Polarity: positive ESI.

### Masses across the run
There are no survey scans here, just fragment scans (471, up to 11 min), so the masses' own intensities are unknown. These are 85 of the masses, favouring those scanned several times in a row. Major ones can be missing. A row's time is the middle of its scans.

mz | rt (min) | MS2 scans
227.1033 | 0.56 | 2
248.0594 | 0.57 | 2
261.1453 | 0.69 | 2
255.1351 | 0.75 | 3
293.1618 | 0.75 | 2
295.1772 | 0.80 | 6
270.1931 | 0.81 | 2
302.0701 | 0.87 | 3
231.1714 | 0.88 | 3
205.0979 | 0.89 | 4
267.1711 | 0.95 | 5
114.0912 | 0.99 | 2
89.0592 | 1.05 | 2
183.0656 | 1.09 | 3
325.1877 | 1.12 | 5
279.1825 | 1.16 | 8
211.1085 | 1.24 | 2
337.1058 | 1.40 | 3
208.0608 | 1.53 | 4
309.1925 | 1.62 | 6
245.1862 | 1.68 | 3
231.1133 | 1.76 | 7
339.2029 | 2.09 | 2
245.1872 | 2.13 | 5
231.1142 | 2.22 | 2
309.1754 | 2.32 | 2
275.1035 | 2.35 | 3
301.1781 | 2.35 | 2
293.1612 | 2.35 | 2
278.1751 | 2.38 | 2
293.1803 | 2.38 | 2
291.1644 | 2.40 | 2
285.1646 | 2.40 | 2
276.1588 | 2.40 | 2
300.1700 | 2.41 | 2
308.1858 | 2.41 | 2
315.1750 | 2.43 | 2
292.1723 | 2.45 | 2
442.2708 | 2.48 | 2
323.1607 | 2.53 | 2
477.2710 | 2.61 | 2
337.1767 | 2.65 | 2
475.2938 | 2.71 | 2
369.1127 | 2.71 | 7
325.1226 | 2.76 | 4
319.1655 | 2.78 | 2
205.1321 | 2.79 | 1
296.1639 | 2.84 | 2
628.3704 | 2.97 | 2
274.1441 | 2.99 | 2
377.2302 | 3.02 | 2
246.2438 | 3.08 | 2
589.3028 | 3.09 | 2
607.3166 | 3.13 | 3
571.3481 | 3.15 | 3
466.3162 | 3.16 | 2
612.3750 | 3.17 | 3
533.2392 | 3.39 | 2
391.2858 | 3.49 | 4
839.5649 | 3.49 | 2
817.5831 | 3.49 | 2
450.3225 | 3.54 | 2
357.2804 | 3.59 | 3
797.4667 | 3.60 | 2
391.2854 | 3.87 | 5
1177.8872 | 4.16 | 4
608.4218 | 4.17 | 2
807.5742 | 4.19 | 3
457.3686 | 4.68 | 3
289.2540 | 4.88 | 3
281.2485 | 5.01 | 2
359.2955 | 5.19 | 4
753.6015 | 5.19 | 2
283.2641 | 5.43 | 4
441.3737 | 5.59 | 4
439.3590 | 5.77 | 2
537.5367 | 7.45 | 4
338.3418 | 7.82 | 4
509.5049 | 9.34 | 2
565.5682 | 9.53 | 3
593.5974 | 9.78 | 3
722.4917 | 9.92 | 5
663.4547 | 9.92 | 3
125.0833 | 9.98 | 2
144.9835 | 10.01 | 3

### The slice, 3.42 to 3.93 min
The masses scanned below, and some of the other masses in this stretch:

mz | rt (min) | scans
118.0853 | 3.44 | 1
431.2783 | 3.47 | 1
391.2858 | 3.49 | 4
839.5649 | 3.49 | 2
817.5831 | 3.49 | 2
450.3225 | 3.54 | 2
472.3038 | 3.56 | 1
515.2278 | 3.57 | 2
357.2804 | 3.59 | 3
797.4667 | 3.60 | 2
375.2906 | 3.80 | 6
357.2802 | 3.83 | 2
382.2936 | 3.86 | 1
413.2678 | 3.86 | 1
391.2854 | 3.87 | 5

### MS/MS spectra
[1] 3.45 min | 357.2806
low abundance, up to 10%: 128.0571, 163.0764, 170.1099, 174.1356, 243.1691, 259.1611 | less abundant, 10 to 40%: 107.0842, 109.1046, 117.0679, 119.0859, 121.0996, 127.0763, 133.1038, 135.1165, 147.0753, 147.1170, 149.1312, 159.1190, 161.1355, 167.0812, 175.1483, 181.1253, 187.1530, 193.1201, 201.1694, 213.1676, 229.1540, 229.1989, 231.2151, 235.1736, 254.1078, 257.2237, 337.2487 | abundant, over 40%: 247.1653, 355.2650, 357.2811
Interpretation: Best ion formula, uncertain: C24H37O2+. Some main peaks are unassigned, so the spectrum may be mixed.

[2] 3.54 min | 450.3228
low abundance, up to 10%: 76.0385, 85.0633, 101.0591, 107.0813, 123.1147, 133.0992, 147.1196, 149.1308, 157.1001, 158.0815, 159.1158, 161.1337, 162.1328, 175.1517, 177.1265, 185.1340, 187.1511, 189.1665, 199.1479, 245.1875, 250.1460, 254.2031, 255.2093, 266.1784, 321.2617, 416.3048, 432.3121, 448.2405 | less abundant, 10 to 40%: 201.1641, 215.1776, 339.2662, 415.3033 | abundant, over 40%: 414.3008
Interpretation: [M+H]+ of C26H43NO5; best candidate, uncertain: Glycoursodeoxycholic acid, CC(CCC(=O)NCC(=O)O)C1CCC2C3C(O)CC4CC(O)CCC4(C)C3CCC12C. Confidence 0.65. Class: Steroids and steroid derivatives. This scan alone may not settle the call.
Peak formulas, by exact mass: m/z 76.0385 C2H6NO2+; m/z 158.0815 C7H12NO3+; m/z 159.1158 C12H15+; m/z 199.1479 C15H19+; m/z 201.1641 C15H21+; m/z 339.2662 C24H35O+; m/z 414.3008 C26H40NO3+; m/z 432.3121 C26H42NO4+
Ranked candidates for C26H43NO5 [M+H]+: Glycoursodeoxycholic acid, CC(CCC(=O)NCC(=O)O)C1CCC2C3C(O)CC4CC(O)CCC4(C)C3CCC12C: 0.65; glycodeoxycholic acid, CC(CCC(=O)NCC(=O)O)C1CCC2C3CCC4CC(O)CCC4(C)C3CC(O)C12C: 0.04; not listed: 0.31

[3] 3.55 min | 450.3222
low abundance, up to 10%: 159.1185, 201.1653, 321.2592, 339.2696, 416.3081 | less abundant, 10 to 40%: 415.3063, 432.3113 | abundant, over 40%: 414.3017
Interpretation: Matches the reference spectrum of Glycoursodeoxycholic acid. Formula C26H43NO5, ion [M+H]+, structure CC(CCC(=O)NCC(=O)O)C1CCC2C3C(O)CC4CC(O)CCC4(C)C3CCC12C. The isomer glycodeoxycholic acid (CC(CCC(=O)NCC(=O)O)C1CCC2C3CCC4CC(O)CCC4(C)C3CC(O)C12C) fits about as well.
Peak formulas, by exact mass: m/z 321.2592 C24H33+; m/z 339.2696 C24H35O+; m/z 414.3017 C26H40NO3+; m/z 432.3113 C26H42NO4+

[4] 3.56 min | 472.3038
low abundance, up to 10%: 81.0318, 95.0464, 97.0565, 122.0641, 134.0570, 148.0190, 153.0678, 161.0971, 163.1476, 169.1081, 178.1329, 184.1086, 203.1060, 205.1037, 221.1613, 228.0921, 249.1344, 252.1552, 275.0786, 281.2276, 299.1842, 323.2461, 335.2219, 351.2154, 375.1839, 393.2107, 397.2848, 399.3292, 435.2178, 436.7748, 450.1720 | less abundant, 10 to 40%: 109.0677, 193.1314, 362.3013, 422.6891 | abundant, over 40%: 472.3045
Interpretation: Elutes with scan 3, and the two masses fit one molecule, C26H43NO5, as [M+H]+ there and [M+Na]+ here. That would make the ion C26H43NNaO5+.
Peak formulas, by exact mass: m/z 81.0318 C3H6NaO+; m/z 95.0464 C4H8NaO+; m/z 134.0570 C6H9NNaO+; m/z 163.1476 C12H19+; m/z 184.1086 C11H15NNa+; m/z 203.1060 C13H15O2+; m/z 252.1552 C12H23NNaO3+; m/z 281.2276 C21H29+; m/z 323.2461 C19H33NO3+•; m/z 335.2219 C20H31O4+; m/z 472.3045 C26H43NNaO5+ precursor
Ranked candidates for C26H43NO5 [M+Na]+: glycodeoxycholic acid, CC(CCC(=O)NCC(=O)O)C1CCC2C3CCC4CC(O)CCC4(C)C3CC(O)C12C: 0.07; CC(CCC(=O)O)C1CCC2C3CCC4CC(OC(=O)CN)CCC4(C)C3CC(O)C12C: 0.04; Glycohyodeoxycholic acid, CC(CCC(=O)NCC(=O)O)C1CCC2C3CC(O)C4CC(O)CCC4(C)C3CCC12C: 0.03; CNC(=O)OC1CCC2(C)C(CCC3C2CC(O)C2(C)C(C(C)CCC(=O)O)CCC32)C1: 0.03; not listed: 0.83

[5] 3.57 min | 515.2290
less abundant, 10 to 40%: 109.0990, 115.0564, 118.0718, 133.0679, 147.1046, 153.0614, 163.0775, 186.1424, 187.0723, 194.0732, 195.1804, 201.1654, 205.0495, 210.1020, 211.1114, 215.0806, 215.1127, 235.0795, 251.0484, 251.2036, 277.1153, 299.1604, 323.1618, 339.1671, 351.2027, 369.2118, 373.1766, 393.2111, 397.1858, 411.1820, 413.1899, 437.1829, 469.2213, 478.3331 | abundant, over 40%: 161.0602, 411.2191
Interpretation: Precursor loses CH2O2 to 469.2213, C6H6 to 437.1829.

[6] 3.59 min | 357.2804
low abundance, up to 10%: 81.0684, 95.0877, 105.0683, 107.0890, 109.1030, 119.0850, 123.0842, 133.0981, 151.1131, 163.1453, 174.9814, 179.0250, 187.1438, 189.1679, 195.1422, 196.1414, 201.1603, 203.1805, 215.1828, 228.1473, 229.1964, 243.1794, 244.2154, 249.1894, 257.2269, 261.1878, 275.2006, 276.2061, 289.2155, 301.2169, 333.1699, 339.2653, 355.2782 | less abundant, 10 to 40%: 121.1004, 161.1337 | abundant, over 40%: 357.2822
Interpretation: Precursor loses C4H8 to 301.2169. By mass alone: 121.1004 C9H13+, 119.0850 C9H11+.

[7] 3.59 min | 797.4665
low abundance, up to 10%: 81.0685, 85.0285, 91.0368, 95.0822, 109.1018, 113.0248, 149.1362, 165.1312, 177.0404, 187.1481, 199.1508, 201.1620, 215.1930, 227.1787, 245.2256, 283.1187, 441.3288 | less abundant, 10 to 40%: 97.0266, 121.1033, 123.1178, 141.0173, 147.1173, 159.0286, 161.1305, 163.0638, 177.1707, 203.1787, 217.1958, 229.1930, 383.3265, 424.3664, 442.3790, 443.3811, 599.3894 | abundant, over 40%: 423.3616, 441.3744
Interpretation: [M+H]+ of C42H68O14; a weak lead is Soyasaponin III, CC1(C)CC(O)C2(C)CCC3(C)C(=CCC4C5(C)CCC(OC6OC(C(=O)O)C(O)C(O)C6OC6OC(CO)C(O)C(O)C6O)C(C)(CO)C5CCC43C)C2C1 or something close to it. Confidence 0.51.
Peak formulas, by exact mass: m/z 85.0285 C4H5O2+; m/z 109.1018 C8H13+; m/z 123.1178 C9H15+; m/z 141.0173 C6H5O4+; m/z 147.1173 C11H15+; m/z 159.0286 C6H7O5+; m/z 177.0404 C6H9O6+; m/z 187.1481 C14H19+; m/z 203.1787 C15H23+; m/z 217.1958 C16H25+; m/z 227.1787 C17H23+; m/z 245.2256 C18H29+; m/z 283.1187 C14H19O6+; m/z 423.3616 C30H47O+; m/z 441.3744 C30H49O2+; m/z 599.3894 C36H55O7+
Ranked candidates for C42H68O14 [M+H]+: Soyasaponin III, CC1(C)CC(O)C2(C)CCC3(C)C(=CCC4C5(C)CCC(OC6OC(C(=O)O)C(O)C(O)C6OC6OC(CO)C(O)C(O)C6O)C(C)(CO)C5CCC43C)C2C1: 0.40; CC1(C)CC2C3=CCC4C5(C)CCC(OC6OC(C(=O)O)C(O)C(O)C6OC6OC(CO)C(O)C(O)C6O)C(C)(CO)C5CCC4(C)C3(C)CCC2(C)CC1O: 0.08; CC1(C)CCC2(CO)C(O)CC3(C)C(=CCC4C5(C)CCC(OC6OC(C(=O)O)C(O)C(OC7OC(CO)C(O)C(O)C7O)C6O)C(C)(C)C5CCC43C)C2C1: 0.06; not listed: 0.46

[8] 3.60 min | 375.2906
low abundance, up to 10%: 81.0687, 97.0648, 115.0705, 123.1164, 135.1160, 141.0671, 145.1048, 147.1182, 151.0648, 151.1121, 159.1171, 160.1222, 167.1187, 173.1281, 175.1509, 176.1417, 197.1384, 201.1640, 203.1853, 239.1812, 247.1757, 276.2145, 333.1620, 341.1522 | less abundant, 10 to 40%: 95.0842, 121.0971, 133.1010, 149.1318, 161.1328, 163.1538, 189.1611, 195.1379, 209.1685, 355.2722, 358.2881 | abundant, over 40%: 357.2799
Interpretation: Composition C24H39O3+; not identified further. Confidence 1.00. Class: Steroids and steroid derivatives.
Peak formulas, by exact mass: m/z 81.0687 C6H9+; m/z 97.0648 C6H9O+; m/z 123.1164 C9H15+; m/z 133.1010 C10H13+; m/z 135.1160 C10H15+; m/z 149.1318 C11H17+; m/z 151.1121 C10H15O+; m/z 159.1171 C12H15+; m/z 161.1328 C12H17+; m/z 195.1379 C12H19O2+; m/z 201.1640 C15H21+; m/z 357.2799 C24H37O2+; m/z 358.2881 C24H38O2+•

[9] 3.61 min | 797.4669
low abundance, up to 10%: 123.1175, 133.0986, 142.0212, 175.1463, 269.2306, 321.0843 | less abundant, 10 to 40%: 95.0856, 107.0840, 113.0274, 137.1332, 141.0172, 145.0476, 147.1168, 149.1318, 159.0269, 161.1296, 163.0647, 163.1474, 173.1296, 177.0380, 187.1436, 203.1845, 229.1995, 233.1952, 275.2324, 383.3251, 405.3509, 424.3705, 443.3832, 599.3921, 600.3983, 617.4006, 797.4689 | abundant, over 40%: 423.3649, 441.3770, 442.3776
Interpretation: Composition C42H69O14+; not identified further.

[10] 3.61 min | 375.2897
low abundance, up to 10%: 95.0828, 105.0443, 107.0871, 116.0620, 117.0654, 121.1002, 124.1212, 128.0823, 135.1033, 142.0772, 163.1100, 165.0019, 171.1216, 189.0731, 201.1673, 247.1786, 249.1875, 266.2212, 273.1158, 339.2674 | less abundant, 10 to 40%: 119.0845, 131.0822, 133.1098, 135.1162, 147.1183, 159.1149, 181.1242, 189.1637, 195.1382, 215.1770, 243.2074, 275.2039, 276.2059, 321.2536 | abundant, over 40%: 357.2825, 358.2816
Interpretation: Composition C24H39O3+; not identified further.

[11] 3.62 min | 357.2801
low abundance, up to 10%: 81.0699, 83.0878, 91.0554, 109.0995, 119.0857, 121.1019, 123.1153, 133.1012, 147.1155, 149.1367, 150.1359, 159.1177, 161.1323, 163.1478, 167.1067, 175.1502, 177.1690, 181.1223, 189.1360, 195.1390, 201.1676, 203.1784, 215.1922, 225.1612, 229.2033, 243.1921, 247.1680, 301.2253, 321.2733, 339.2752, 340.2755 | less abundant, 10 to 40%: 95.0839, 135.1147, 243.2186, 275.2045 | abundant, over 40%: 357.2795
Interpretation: Best ion formula, uncertain: C24H37O2+.

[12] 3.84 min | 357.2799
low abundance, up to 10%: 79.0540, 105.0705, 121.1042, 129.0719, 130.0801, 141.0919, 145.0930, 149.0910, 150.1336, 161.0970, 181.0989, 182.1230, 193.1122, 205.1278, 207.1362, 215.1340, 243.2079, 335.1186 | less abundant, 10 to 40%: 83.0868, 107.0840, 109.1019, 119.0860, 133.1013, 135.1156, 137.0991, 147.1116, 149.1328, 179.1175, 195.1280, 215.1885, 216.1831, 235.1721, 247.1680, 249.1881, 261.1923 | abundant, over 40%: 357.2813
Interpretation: Best ion formula, uncertain: C24H37O2+.

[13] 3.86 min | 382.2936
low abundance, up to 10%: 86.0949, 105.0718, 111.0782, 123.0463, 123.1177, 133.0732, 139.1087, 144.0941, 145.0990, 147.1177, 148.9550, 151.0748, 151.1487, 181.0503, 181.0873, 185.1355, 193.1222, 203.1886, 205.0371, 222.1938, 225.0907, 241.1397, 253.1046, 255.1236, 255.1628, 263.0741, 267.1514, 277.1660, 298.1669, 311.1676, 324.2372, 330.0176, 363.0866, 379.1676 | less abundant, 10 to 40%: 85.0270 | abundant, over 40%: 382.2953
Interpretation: By mass alone: 151.1487 C11H19+, 147.1177 C11H15+, 123.1177 C9H15+.

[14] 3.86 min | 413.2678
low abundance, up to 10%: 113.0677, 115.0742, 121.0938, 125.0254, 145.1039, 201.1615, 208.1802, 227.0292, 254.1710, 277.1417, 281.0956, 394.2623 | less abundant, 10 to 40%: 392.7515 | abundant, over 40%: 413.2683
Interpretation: Best ion formula, uncertain: C24H38NaO4+. This scan alone may not settle the call.

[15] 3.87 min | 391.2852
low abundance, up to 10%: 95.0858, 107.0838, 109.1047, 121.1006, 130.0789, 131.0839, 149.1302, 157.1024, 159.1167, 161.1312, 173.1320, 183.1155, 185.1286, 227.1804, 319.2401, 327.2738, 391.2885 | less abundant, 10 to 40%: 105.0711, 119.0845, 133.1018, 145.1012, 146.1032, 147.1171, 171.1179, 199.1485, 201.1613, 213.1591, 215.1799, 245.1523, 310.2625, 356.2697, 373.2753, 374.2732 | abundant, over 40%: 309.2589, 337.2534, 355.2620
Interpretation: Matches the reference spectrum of 12-Ketolithocholic acid. Formula C24H38O4, ion [M+H]+, structure CC(CCC(=O)O)C1CCC2C3CCC4CC(O)CCC4(C)C3CC(=O)C12C. Compound class: Steroids and steroid derivatives.
Peak formulas, by exact mass: m/z 95.0858 C7H11+; m/z 119.0845 C9H11+; m/z 121.1006 C9H13+; m/z 133.1018 C10H13+; m/z 145.1012 C11H13+; m/z 147.1171 C11H15+; m/z 159.1167 C12H15+; m/z 161.1312 C12H17+; m/z 173.1320 C13H17+; m/z 199.1485 C15H19+; m/z 215.1799 C16H23+; m/z 227.1804 C17H23+; m/z 245.1523 C16H21O2+; m/z 309.2589 C23H33+; m/z 319.2401 C24H31+; m/z 337.2534 C24H33O+; m/z 355.2620 C24H35O2+; m/z 356.2697 C24H36O2+•; m/z 373.2753 C24H37O3+; m/z 391.2885 C24H39O4+ precursor

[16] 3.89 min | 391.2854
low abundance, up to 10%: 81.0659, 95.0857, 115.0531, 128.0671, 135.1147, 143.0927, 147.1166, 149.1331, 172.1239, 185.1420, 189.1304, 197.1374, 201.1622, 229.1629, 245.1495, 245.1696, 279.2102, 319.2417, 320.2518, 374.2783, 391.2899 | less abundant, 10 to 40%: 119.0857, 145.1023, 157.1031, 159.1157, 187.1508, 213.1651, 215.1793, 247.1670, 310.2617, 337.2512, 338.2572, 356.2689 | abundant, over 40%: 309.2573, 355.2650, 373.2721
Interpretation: Level 3: C24H38O4 | [M+H]+ | 12-Ketolithocholic acid or isomer | CC(CCC(=O)O)C1CCC2C3CCC4CC(O)CCC4(C)C3CC(=O)C12C.
Peak formulas, by exact mass: m/z 95.0857 C7H11+; m/z 119.0857 C9H11+; m/z 147.1166 C11H15+; m/z 149.1331 C11H17+; m/z 159.1157 C12H15+; m/z 201.1622 C15H21+; m/z 215.1793 C16H23+; m/z 309.2573 C23H33+; m/z 319.2417 C24H31+; m/z 337.2512 C24H33O+; m/z 355.2650 C24H35O2+; m/z 373.2721 C24H37O3+

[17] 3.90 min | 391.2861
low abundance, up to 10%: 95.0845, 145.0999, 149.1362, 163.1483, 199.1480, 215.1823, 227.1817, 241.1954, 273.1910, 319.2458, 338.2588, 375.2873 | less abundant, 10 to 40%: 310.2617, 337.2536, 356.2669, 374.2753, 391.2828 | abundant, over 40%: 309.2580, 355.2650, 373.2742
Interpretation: Putatively 12-Ketolithocholic acid (C24H38O4, [M+H]+): CC(CCC(=O)O)C1CCC2C3CCC4CC(O)CCC4(C)C3CC(=O)C12C No standard was run, so an isomer is possible.
Peak formulas, by exact mass: m/z 145.0999 C11H13+; m/z 163.1483 C12H19+; m/z 199.1480 C15H19+; m/z 309.2580 C23H33+; m/z 337.2536 C24H33O+; m/z 355.2650 C24H35O2+; m/z 373.2742 C24H37O3+; m/z 391.2828 C24H39O4+ precursor

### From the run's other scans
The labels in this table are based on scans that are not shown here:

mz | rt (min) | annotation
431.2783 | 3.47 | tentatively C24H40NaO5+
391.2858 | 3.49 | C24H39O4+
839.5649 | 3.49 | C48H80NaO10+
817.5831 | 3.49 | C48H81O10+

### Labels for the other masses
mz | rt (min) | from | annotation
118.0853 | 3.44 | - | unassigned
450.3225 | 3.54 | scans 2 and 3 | putatively Glycoursodeoxycholic acid or an isomer, C26H43NO5 [M+H]+
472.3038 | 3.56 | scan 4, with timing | probably [M+Na]+ of the molecule that gives 450.3225 (putatively Glycoursodeoxycholic acid or an isomer)
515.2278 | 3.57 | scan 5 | unassigned
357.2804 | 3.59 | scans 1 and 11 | tentatively C24H37O2+ (the spectrum may be mixed)
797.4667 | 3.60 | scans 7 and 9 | tentatively Soyasaponin III or an isomer, C42H68O14 [M+H]+
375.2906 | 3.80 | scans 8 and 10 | C24H39O3+
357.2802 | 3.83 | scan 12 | tentatively C24H37O2+
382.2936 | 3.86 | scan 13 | unassigned
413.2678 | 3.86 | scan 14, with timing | probably [M+Na]+ of the molecule that gives 391.2854 (putatively 12-Ketolithocholic acid)
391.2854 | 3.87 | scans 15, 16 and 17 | putatively 12-Ketolithocholic acid, C24H38O4 [M+H]+

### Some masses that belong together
- At 3.54 min, 2 masses probably come from one molecule, putatively Glycoursodeoxycholic acid or an isomer (C26H43NO5): 450.3225 [M+H]+ and 472.3038 [M+Na]+.
- At 3.87 min, 2 masses probably come from one molecule, putatively 12-Ketolithocholic acid (C24H38O4): 391.2854 [M+H]+ and 413.2678 [M+Na]+.